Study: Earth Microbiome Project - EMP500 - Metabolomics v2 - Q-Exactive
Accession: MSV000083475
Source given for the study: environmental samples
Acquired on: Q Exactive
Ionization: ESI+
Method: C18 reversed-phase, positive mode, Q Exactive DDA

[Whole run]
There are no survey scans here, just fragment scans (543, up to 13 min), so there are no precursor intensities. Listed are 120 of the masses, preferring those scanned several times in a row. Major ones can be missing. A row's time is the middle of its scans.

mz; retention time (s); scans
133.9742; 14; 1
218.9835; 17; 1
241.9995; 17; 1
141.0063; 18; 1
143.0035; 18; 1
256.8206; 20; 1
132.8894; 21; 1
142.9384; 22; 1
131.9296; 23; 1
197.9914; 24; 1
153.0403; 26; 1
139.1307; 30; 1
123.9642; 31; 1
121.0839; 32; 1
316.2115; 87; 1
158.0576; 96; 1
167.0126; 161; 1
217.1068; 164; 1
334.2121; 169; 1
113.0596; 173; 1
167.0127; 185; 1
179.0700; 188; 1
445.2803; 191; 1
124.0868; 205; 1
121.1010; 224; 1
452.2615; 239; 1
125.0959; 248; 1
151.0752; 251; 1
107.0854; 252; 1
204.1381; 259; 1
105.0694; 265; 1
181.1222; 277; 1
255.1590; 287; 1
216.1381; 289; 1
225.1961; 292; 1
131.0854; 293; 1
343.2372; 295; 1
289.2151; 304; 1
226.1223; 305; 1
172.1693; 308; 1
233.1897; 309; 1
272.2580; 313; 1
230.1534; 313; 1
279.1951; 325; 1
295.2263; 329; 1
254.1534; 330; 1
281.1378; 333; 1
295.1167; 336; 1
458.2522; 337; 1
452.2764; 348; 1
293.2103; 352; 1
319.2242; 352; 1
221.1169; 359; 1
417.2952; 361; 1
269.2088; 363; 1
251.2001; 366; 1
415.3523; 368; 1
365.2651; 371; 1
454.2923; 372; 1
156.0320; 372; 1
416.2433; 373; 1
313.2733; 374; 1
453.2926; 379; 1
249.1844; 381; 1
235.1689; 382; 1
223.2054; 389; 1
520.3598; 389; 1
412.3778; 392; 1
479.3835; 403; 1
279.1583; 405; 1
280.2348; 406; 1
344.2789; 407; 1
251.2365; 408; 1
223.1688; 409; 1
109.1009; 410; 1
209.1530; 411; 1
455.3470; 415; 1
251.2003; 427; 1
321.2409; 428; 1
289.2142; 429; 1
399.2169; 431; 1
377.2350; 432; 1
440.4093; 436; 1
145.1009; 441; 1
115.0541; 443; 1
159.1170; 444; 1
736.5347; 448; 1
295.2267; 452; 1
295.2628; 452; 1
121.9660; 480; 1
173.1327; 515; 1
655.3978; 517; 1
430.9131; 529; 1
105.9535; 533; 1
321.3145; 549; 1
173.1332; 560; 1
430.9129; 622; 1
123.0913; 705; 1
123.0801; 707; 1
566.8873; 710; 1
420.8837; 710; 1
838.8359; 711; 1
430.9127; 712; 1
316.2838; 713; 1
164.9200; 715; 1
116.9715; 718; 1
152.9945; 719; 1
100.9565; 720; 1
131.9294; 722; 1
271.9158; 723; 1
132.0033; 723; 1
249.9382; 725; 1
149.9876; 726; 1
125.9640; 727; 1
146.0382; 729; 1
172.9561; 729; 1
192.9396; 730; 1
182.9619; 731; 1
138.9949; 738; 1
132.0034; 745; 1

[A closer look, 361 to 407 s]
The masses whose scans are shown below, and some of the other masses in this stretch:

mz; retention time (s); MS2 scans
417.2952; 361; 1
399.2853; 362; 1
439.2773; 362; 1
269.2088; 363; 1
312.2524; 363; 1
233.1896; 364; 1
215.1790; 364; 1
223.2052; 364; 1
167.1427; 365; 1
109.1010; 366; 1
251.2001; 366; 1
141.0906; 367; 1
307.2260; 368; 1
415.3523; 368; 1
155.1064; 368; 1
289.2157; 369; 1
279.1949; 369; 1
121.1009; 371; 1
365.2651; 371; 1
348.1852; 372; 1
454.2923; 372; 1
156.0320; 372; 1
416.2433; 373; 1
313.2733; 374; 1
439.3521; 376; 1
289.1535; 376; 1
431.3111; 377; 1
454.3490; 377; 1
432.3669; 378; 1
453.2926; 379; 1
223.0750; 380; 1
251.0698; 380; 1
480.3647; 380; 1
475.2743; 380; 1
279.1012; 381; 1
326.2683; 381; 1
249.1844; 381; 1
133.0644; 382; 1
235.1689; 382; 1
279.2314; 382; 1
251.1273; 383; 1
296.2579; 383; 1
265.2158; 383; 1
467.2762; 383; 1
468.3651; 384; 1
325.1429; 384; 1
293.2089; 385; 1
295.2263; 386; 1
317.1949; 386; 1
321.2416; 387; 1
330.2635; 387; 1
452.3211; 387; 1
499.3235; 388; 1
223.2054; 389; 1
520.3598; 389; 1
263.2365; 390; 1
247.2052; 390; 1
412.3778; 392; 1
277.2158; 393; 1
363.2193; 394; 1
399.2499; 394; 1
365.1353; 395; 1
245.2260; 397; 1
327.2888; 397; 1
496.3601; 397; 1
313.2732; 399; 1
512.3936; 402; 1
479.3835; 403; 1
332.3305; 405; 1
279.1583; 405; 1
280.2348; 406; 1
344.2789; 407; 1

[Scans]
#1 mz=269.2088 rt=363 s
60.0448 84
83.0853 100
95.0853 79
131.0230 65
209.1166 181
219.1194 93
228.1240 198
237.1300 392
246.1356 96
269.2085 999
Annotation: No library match. No formula scored well. By mass alone: 60.0448 C2H6NO+.

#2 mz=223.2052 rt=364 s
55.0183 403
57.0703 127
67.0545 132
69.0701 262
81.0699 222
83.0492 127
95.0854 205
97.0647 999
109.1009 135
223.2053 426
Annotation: Likely formula C15H26O ([M+H]+, ion C15H27O+).
Assigned peaks:
55.0183 C3H3O+
57.0703 C4H9+
67.0545 C5H7+
69.0701 C5H9+
81.0699 C6H9+
83.0492 C5H7O+
95.0854 C7H11+
97.0647 C6H9O+
109.1009 C8H13+
223.2053 C15H27O+ precursor

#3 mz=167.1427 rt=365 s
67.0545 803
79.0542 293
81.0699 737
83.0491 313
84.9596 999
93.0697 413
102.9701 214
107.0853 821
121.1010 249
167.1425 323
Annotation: Composition C11H19O+; not identified further.
Assigned peaks:
67.0545 C5H7+
79.0542 C6H7+
81.0699 C6H9+
83.0491 C5H7O+
93.0697 C7H9+
107.0853 C8H11+
121.1010 C9H13+
167.1425 C11H19O+ precursor

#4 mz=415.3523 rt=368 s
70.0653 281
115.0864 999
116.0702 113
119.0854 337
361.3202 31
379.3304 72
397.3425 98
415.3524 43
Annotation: Likely formula C23H46N2O4 ([M+H]+, ion C23H47N2O4+).
Assigned peaks:
70.0653 C4H8N+
115.0864 C5H11N2O+
116.0702 C5H10NO2+
119.0854 C9H11+
379.3304 C23H43N2O2+
397.3425 C23H45N2O3+
415.3524 C23H47N2O4+ precursor
Ranked candidates for C23H46N2O4 [M+H]+:
3-hydroxyoctadecanoyl ornithine, CCCCCCCCCCCCCCCC(O)CC(=O)NC(CCCN)C(=O)O, p=19%
none of these, p=81%

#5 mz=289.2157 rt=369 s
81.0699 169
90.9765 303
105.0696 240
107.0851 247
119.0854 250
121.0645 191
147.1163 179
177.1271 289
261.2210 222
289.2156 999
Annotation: Composition C19H29O2+; not identified further.
Assigned peaks:
81.0699 C6H9+
105.0696 C8H9+
107.0851 C8H11+
119.0854 C9H11+
121.0645 C8H9O+
147.1163 C11H15+
177.1271 C12H17O+
261.2210 C18H29O+
289.2156 C19H29O2+ precursor

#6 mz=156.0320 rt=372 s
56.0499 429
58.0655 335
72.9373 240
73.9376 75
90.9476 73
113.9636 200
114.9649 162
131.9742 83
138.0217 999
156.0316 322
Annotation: Likely formula C3H9NO4S ([M+H]+, ion C3H10NO4S+). Class: Organic sulfonic acids and derivatives.
Assigned peaks:
56.0499 C3H6N+
58.0655 C3H8N+
138.0217 C3H8NO3S+
156.0316 C3H10NO4S+ precursor
Ranked candidates for C3H9NO4S [M+H]+:
Cysteinolic acid, NC(CO)CS(=O)(=O)O, p=13%
CNC(O)CS(=O)(=O)O (in silico), p=5%
2-[hydroxy(methyl)amino]ethanesulfonic acid, CN(O)CCS(=O)(=O)O, p=4%
3-amino-2-hydroxypropane-1-sulfonic acid, NCC(O)CS(=O)(=O)O, p=3%
none of these, p=75%

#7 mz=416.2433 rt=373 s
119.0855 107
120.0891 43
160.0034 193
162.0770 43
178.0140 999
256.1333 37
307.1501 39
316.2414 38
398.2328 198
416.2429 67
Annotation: Likely formula C19H39NO5S ([M+Na]+, ion C19H39NNaO5S+).
Assigned peaks:
119.0855 C9H11+
398.2328 C19H37NNaO4S+
416.2429 C19H39NNaO5S+ precursor

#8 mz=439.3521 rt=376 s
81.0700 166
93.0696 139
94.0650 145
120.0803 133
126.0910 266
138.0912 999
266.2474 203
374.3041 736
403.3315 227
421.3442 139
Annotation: Likely formula C25H46N2O4 ([M+H]+, ion C25H47N2O4+).
Assigned peaks:
81.0700 C6H9+
93.0696 C7H9+
94.0650 C6H8N+
120.0803 C8H10N+
126.0910 C7H12NO+
138.0912 C8H12NO+
266.2474 C17H32NO+
374.3041 C24H40NO2+
403.3315 C25H43N2O2+

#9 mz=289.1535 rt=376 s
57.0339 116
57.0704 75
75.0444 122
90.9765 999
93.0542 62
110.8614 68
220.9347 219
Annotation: Likely inorganic or metal-containing ion.

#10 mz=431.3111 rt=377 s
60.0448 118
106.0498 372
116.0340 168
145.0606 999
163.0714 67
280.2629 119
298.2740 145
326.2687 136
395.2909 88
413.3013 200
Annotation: Likely formula C22H42N2O6 ([M+H]+, ion C22H43N2O6+). Class: Carboxylic acids and derivatives.
Assigned peaks:
60.0448 C2H6NO+
106.0498 C3H8NO3+
116.0340 C4H6NO3+
145.0606 C5H9N2O3+
163.0714 C5H11N2O4+
280.2629 C18H34NO+
298.2740 C18H36NO2+
326.2687 C19H36NO3+
395.2909 C22H39N2O4+
413.3013 C22H41N2O5+

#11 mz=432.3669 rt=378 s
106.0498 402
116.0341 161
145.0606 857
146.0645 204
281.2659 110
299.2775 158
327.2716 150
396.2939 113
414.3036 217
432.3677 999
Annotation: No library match. No formula scored well. By mass alone: 145.0606 C5H9N2O3+, 116.0341 C4H6NO3+, 106.0498 C3H8NO3+.

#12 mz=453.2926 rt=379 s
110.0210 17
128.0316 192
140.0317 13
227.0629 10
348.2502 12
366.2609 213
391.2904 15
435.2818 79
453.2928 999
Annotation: Elutes with scan 10, and the two masses fit one molecule, C22H42N2O6, as [M+H]+ there and [M+Na]+ here. That would make the ion C22H42N2NaO6+.
Assigned peaks:
110.0210 C3H5NNaO2+
128.0316 C3H7NNaO3+
140.0317 C4H7NNaO3+
227.0629 C7H12N2NaO5+
348.2502 C19H35NNaO3+
366.2609 C19H37NNaO4+
435.2818 C22H40N2NaO5+
453.2928 C22H42N2NaO6+ precursor
Ranked candidates for C22H42N2O6 [M+Na]+:
N-3-hydroxy-13-methyl-hexadecanoyl glycyl-serine, CC(C)CCCCCCCCCCCC(O)CC(=O)NCC(=O)NC(CO)C(=O)O, p=44%
CCCCCCCCCCCCCCC(O)CC(=O)NCC(=O)NC(CO)C(=O)O (in silico), p=5%
none of these, p=51%

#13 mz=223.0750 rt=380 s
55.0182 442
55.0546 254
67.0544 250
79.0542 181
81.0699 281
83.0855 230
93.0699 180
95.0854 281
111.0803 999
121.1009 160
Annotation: Likely formula C15H10O2 ([M+H]+, ion C15H11O2+).

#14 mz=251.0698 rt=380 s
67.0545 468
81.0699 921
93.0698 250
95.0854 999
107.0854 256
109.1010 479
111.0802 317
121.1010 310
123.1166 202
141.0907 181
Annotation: Best ion formula, uncertain: C16H11O3+.

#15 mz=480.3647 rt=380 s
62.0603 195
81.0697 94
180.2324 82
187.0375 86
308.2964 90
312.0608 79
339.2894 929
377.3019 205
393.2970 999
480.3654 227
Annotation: Best ion formula, uncertain: C26H51NNaO5+. Another ion of the same compound would help confirm this.
Assigned peaks:
62.0603 C2H8NO+
81.0697 C6H9+
339.2894 C21H39O3+
377.3019 C22H42NaO3+
393.2970 C22H42NaO4+
480.3654 C26H51NNaO5+ precursor

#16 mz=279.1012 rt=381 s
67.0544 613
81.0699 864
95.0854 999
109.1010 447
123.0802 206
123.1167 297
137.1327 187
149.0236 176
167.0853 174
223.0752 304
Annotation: Best ion formula, uncertain: C18H15O3+.
Assigned peaks:
67.0544 C5H7+
81.0699 C6H9+
149.0236 C8H5O3+
167.0853 C13H11+
223.0752 C15H11O2+

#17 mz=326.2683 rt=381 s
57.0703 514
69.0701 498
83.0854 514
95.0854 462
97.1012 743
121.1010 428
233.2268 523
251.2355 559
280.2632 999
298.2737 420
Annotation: A weak lead: FA 17:0;O amide of glycine, C19H37NO4, [M+H-H2O]+.
Assigned peaks:
57.0703 C4H9+
69.0701 C5H9+
83.0854 C6H11+
95.0854 C7H11+
97.1012 C7H13+
121.1010 C9H13+
233.2268 C17H29+
280.2632 C18H34NO+
298.2737 C18H36NO2+

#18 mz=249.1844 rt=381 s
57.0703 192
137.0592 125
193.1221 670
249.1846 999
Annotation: Likely 3',5'-Bis(tert-butyl)-4'-hydroxyacetophenone, CC(=O)c1cc(C(C)(C)C)c(O)c(C(C)(C)C)c1 (C16H24O2, [M+H]+).
Assigned peaks:
57.0703 C4H9+
137.0592 C8H9O2+
193.1221 C12H17O2+
249.1846 C16H25O2+ precursor
Ranked candidates for C16H24O2 [M+H]+:
3',5'-Bis(tert-butyl)-4'-hydroxyacetophenone, CC(=O)c1cc(C(C)(C)C)c(O)c(C(C)(C)C)c1, p=76%
1-(3,5-ditert-butyl-2-hydroxyphenyl)ethanone, CC(=O)c1cc(C(C)(C)C)cc(C(C)(C)C)c1O, p=3%
7-tert-butyl-2,2,8-trimethyl-3,4-dihydrochromen-6-ol, Cc1c2c(cc(O)c1C(C)(C)C)CCC(C)(C)O2, p=3%
none of these, p=18%

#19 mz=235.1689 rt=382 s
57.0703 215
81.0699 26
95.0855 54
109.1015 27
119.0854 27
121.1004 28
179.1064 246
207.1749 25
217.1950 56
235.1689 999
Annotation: Likely 3,5-Ditert-butyl-4-hydroxybenzaldehyde, CC(C)(C)c1cc(C=O)cc(C(C)(C)C)c1O (C15H22O2, [M+H]+).
Assigned peaks:
57.0703 C4H9+
81.0699 C6H9+
95.0855 C7H11+
109.1015 C8H13+
119.0854 C9H11+
121.1004 C9H13+
179.1064 C11H15O2+
207.1749 C14H23O+
235.1689 C15H23O2+ precursor
Ranked candidates for C15H22O2 [M+H]+:
3,5-Ditert-butyl-4-hydroxybenzaldehyde, CC(C)(C)c1cc(C=O)cc(C(C)(C)C)c1O, p=83%
3,5-Di-tert-butylsalicylaldehyde, CC(C)(C)c1cc(C=O)c(O)c(C(C)(C)C)c1, p=6%
none of these, p=11%

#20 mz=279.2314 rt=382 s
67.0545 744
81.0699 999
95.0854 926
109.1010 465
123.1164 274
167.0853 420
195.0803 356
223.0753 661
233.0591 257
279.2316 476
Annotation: Composition C18H31O2+; not identified further.
Assigned peaks:
67.0545 C5H7+
81.0699 C6H9+
95.0854 C7H11+
109.1010 C8H13+
123.1164 C9H15+
279.2316 C18H31O2+ precursor

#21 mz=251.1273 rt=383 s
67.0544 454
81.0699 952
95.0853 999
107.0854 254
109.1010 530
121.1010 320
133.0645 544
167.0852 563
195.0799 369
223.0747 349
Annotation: Likely formula C14H18O4 ([M+H]+, ion C14H19O4+).
Assigned peaks:
67.0544 C5H7+
81.0699 C6H9+
95.0853 C7H11+
107.0854 C8H11+
109.1010 C8H13+
121.1010 C9H13+
133.0645 C9H9O+
167.0852 C13H11+

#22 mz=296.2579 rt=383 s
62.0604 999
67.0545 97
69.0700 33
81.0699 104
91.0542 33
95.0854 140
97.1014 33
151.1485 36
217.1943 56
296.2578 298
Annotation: N-acylethanolamine; NAE 16:2; C18H33NO2; [M+H]+. The chain is known only by its carbons and double bonds.
Assigned peaks:
62.0604 C2H8NO+
67.0545 C5H7+
81.0699 C6H9+
95.0854 C7H11+
217.1943 C16H25+
296.2578 C18H34NO2+ precursor

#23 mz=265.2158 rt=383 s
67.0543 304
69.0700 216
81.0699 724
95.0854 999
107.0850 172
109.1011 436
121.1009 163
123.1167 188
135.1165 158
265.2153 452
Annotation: Composition C17H29O2+; not identified further.
Assigned peaks:
67.0543 C5H7+
69.0700 C5H9+
81.0699 C6H9+
95.0854 C7H11+
107.0850 C8H11+
109.1011 C8H13+
121.1009 C9H13+
123.1167 C9H15+
135.1165 C10H15+
265.2153 C17H29O2+ precursor

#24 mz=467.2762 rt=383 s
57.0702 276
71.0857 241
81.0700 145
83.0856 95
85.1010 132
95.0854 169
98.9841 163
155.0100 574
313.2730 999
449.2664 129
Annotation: Best ion formula, uncertain: C22H44O8P+. Class: Glycerophospholipids.
Assigned peaks:
57.0702 C4H9+
71.0857 C5H11+
81.0700 C6H9+
83.0856 C6H11+
85.1010 C6H13+
95.0854 C7H11+
98.9841 H4O4P+
155.0100 C3H8O5P+
313.2730 C19H37O3+
449.2664 C22H42O7P+

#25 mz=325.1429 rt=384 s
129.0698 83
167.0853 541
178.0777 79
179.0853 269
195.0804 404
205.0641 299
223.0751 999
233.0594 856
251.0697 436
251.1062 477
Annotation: Composition C20H21O4+; not identified further.
Assigned peaks:
129.0698 C10H9+
167.0853 C13H11+
179.0853 C14H11+
195.0804 C14H11O+
205.0641 C15H9O+
223.0751 C15H11O2+
251.0697 C16H11O3+
251.1062 C17H15O2+

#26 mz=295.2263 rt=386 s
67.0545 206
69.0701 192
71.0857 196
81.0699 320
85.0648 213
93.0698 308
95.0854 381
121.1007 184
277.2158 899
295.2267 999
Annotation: Composition C18H31O3+; not identified further.
Assigned peaks:
67.0545 C5H7+
69.0701 C5H9+
71.0857 C5H11+
81.0699 C6H9+
85.0648 C5H9O+
93.0698 C7H9+
95.0854 C7H11+
121.1007 C9H13+
277.2158 C18H29O2+
295.2267 C18H31O3+ precursor

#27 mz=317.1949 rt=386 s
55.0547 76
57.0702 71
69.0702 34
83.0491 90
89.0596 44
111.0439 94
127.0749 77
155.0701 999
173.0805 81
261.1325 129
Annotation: Best ion formula, uncertain: C16H29O6+.
Assigned peaks:
55.0547 C4H7+
57.0702 C4H9+
83.0491 C5H7O+
89.0596 C4H9O2+
111.0439 C6H7O2+
127.0749 C7H11O2+
155.0701 C8H11O3+
173.0805 C8H13O4+
261.1325 C12H21O6+
Ranked candidates for C16H30O7 [M+H-H2O]+:
6-[2-[2-(2-butoxyethoxy)ethoxy]ethoxy]-6-oxohexanoic acid, CCCCOCCOCCOCCOC(=O)CCCCC(=O)O, p=18%
CCCCOCCOCCOC(=O)CCCCC(=O)OCCO (in silico), p=6%
none of these, p=76%

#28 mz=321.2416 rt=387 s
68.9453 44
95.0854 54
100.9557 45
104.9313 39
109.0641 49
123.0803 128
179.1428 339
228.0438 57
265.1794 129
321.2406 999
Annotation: Composition C20H33O3+; not identified further.
Assigned peaks:
95.0854 C7H11+
109.0641 C7H9O+
123.0803 C8H11O+
179.1428 C12H19O+
265.1794 C16H25O3+
321.2406 C20H33O3+ precursor

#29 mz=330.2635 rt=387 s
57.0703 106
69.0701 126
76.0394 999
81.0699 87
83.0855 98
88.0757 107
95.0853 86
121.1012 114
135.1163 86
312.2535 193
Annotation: Neutral formula C18H35NO4 ([M+H]+); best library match 3-hydroxyhexadecanoyl glycine, SMILES CCCCCCCCCCCCCC(O)CC(=O)NCC(=O)O. The spectrum does not place double bonds or branches.
Assigned peaks:
57.0703 C4H9+
69.0701 C5H9+
76.0394 C2H6NO2+
81.0699 C6H9+
83.0855 C6H11+
95.0853 C7H11+
121.1012 C9H13+
135.1163 C10H15+
312.2535 C18H34NO3+

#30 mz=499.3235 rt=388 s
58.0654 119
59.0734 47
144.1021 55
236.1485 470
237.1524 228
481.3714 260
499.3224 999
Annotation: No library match. No formula scored well. By mass alone: 144.1021 C7H14NO2+, 58.0654 C3H8N+.

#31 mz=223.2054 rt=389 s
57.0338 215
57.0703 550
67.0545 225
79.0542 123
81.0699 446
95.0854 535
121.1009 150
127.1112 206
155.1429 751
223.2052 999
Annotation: Composition C15H27O+; not identified further.
Assigned peaks:
57.0338 C3H5O+
57.0703 C4H9+
67.0545 C5H7+
79.0542 C6H7+
81.0699 C6H9+
95.0854 C7H11+
121.1009 C9H13+
127.1112 C8H15O+
155.1429 C10H19O+
223.2052 C15H27O+ precursor

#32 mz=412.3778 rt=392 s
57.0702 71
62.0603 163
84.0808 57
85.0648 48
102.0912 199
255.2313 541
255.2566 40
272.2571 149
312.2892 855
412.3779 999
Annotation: Likely formula C25H49NO3 ([M+H]+, ion C25H50NO3+).
Assigned peaks:
57.0702 C4H9+
62.0603 C2H8NO+
84.0808 C5H10N+
85.0648 C5H9O+
102.0912 C5H12NO+
255.2313 C16H31O2+
272.2571 C16H34NO2+
312.2892 C19H38NO2+
412.3779 C25H50NO3+ precursor
Ranked candidates for C25H49NO3 [M+H]+:
CCCCCCCCCCCCCC(=O)OCCN1C(C)(C)CC(O)CC1(C)C (in silico), p=18%
none of these, p=82%

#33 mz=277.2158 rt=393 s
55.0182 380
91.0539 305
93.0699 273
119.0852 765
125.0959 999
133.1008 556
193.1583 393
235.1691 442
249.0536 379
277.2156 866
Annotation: Composition C18H29O2+; not identified further.
Assigned peaks:
55.0182 C3H3O+
91.0539 C7H7+
93.0699 C7H9+
119.0852 C9H11+
125.0959 C8H13O+
133.1008 C10H13+
193.1583 C13H21O+
235.1691 C15H23O2+
277.2156 C18H29O2+ precursor

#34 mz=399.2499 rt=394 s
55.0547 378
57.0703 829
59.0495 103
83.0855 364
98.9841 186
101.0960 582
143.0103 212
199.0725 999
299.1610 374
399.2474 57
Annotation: [M+H]+ of C18H39O7P: Tri(butoxyethyl)phosphate, CCCCOCCOP(=O)(OCCOCCCC)OCCOCCCC.
Assigned peaks:
55.0547 C4H7+
57.0703 C4H9+
59.0495 C3H7O+
83.0855 C6H11+
98.9841 H4O4P+
101.0960 C6H13O+
143.0103 C2H8O5P+
199.0725 C6H16O5P+
299.1610 C12H28O6P+
399.2474 C18H40O7P+ precursor
Ranked candidates for C18H39O7P [M+H]+:
Tri(butoxyethyl)phosphate, CCCCOCCOP(=O)(OCCOCCCC)OCCOCCCC, p=97%
none of these, p=3%

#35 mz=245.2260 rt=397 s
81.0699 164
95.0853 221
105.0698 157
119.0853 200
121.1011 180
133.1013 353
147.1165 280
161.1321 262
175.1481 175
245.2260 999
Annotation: Composition C18H29+; not identified further.
Assigned peaks:
81.0699 C6H9+
95.0853 C7H11+
105.0698 C8H9+
119.0853 C9H11+
121.1011 C9H13+
133.1013 C10H13+
147.1165 C11H15+
161.1321 C12H17+
175.1481 C13H19+
245.2260 C18H29+ precursor

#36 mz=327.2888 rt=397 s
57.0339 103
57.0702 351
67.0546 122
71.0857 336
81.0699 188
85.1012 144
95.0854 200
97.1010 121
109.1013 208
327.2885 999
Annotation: Composition C20H39O3+; not identified further. Class: Glycerolipids.
Assigned peaks:
57.0339 C3H5O+
57.0702 C4H9+
67.0546 C5H7+
71.0857 C5H11+
81.0699 C6H9+
85.1012 C6H13+
95.0854 C7H11+
97.1010 C7H13+
109.1013 C8H13+
327.2885 C20H39O3+ precursor

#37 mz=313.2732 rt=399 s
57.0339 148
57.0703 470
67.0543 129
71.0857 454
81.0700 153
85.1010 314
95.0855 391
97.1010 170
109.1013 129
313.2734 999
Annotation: Composition C19H37O3+; not identified further.
Assigned peaks:
57.0339 C3H5O+
57.0703 C4H9+
67.0543 C5H7+
71.0857 C5H11+
81.0700 C6H9+
85.1010 C6H13+
95.0855 C7H11+
97.1010 C7H13+
109.1013 C8H13+
313.2734 C19H37O3+ precursor

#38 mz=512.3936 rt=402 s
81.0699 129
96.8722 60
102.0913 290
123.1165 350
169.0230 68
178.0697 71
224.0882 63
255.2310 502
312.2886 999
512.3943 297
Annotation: Best ion formula, uncertain: C29H54NO6+.
Assigned peaks:
81.0699 C6H9+
102.0913 C5H12NO+
123.1165 C9H15+
255.2310 C16H31O2+
312.2886 C19H38NO2+
512.3943 C29H54NO6+ precursor

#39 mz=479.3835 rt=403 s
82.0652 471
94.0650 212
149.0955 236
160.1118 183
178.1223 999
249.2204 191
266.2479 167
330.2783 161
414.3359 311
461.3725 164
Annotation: Composition C28H51N2O4+; not identified further.
Assigned peaks:
82.0652 C5H8N+
94.0650 C6H8N+
149.0955 C10H13O+
160.1118 C11H14N+
178.1223 C11H16NO+
249.2204 C17H29O+
266.2479 C17H32NO+
330.2783 C22H36NO+
414.3359 C27H44NO2+
461.3725 C28H49N2O3+

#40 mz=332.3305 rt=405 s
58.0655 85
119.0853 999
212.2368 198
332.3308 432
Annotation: Composition C23H42N+; not identified further.
Assigned peaks:
58.0655 C3H8N+
119.0853 C9H11+
212.2368 C14H30N+
332.3308 C23H42N+ precursor

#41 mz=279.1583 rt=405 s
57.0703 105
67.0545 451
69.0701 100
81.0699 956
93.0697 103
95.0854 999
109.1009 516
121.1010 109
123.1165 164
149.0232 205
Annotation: Likely formula C16H22O4 ([M+H]+, ion C16H23O4+).
Assigned peaks:
57.0703 C4H9+
67.0545 C5H7+
69.0701 C5H9+
81.0699 C6H9+
93.0697 C7H9+
95.0854 C7H11+
109.1009 C8H13+
121.1010 C9H13+
123.1165 C9H15+
149.0232 C8H5O3+

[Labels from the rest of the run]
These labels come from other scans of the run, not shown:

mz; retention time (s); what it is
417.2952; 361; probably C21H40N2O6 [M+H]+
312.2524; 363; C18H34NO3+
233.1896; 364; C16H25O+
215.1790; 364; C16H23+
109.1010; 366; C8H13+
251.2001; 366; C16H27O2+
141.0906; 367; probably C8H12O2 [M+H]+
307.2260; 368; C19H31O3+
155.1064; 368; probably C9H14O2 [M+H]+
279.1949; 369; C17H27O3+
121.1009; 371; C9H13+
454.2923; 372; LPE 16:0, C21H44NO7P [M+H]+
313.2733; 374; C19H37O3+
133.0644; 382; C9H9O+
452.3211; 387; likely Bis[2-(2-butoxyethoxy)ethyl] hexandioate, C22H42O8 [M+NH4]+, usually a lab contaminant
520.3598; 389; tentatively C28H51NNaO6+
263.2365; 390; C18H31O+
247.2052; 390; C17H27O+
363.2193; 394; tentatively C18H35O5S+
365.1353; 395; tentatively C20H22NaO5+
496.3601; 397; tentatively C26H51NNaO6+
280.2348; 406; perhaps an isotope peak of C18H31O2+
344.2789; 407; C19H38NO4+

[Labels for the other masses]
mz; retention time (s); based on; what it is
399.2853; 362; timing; probably [M+H-H2O]+ of the molecule that gives 417.2952 (C21H40N2O6)
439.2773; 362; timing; probably [M+Na]+ of the molecule that gives 417.2952 (C21H40N2O6)
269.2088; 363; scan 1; unlabelled
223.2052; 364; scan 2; probably C15H26O [M+H]+
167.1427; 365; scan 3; C11H19O+
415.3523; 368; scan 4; probably C23H46N2O4 [M+H]+
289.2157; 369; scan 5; C19H29O2+
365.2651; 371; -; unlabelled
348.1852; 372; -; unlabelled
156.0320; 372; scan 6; probably C3H9NO4S [M+H]+
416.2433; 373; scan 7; probably C19H39NO5S [M+Na]+
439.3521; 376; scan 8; probably C25H46N2O4 [M+H]+
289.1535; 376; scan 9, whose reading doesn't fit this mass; unlabelled
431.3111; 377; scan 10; probably C22H42N2O6 [M+H]+
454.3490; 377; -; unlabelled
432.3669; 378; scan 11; unlabelled
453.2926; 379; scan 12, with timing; probably [M+Na]+ of the molecule that gives 431.3111 (C22H42N2O6)
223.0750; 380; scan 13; probably C15H10O2 [M+H]+
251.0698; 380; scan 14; tentatively C16H11O3+
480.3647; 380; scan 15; tentatively C26H51NNaO5+
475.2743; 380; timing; probably [M+2Na-H]+ of the molecule that gives 431.3111 (C22H42N2O6)
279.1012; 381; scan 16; tentatively C18H15O3+
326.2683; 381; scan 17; tentatively FA 17:0;O amide of glycine, C19H37NO4 [M+H-H2O]+
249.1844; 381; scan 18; likely 3',5'-Bis(tert-butyl)-4'-hydroxyacetophenone, C16H24O2 [M+H]+, usually a lab contaminant
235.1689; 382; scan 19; likely 3,5-Ditert-butyl-4-hydroxybenzaldehyde, C15H22O2 [M+H]+, usually a lab contaminant
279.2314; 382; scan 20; C18H31O2+
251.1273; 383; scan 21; probably C14H18O4 [M+H]+
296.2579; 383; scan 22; NAE 16:2, C18H33NO2 [M+H]+
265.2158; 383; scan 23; C17H29O2+
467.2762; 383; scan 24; tentatively C22H44O8P+
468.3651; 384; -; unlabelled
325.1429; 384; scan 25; C20H21O4+
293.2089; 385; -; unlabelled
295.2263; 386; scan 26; C18H31O3+
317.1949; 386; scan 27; tentatively C16H29O6+
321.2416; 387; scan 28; C20H33O3+
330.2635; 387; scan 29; putatively 3-hydroxyhexadecanoyl glycine or an isomer, C18H35NO4 [M+H]+
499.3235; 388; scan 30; unlabelled
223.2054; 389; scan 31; C15H27O+
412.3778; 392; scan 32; probably C25H49NO3 [M+H]+
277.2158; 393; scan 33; C18H29O2+
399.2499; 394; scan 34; Tri(butoxyethyl)phosphate, C18H39O7P [M+H]+, usually a lab contaminant
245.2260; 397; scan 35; C18H29+
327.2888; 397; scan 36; C20H39O3+
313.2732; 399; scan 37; C19H37O3+
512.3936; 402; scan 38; tentatively C29H54NO6+
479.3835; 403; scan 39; C28H51N2O4+
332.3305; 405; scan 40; C23H42N+
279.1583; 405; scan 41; probably C16H22O4 [M+H]+

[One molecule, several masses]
- At 361 s, 3 masses probably come from one molecule, C21H40N2O6: 417.2952 [M+H]+, 439.2773 [M+Na]+ and 399.2853 [M+H-H2O]+.
- At 377 s, 3 masses probably come from one molecule, C22H42N2O6: 431.3111 [M+H]+, 453.2926 [M+Na]+ and 475.2743 [M+2Na-H]+.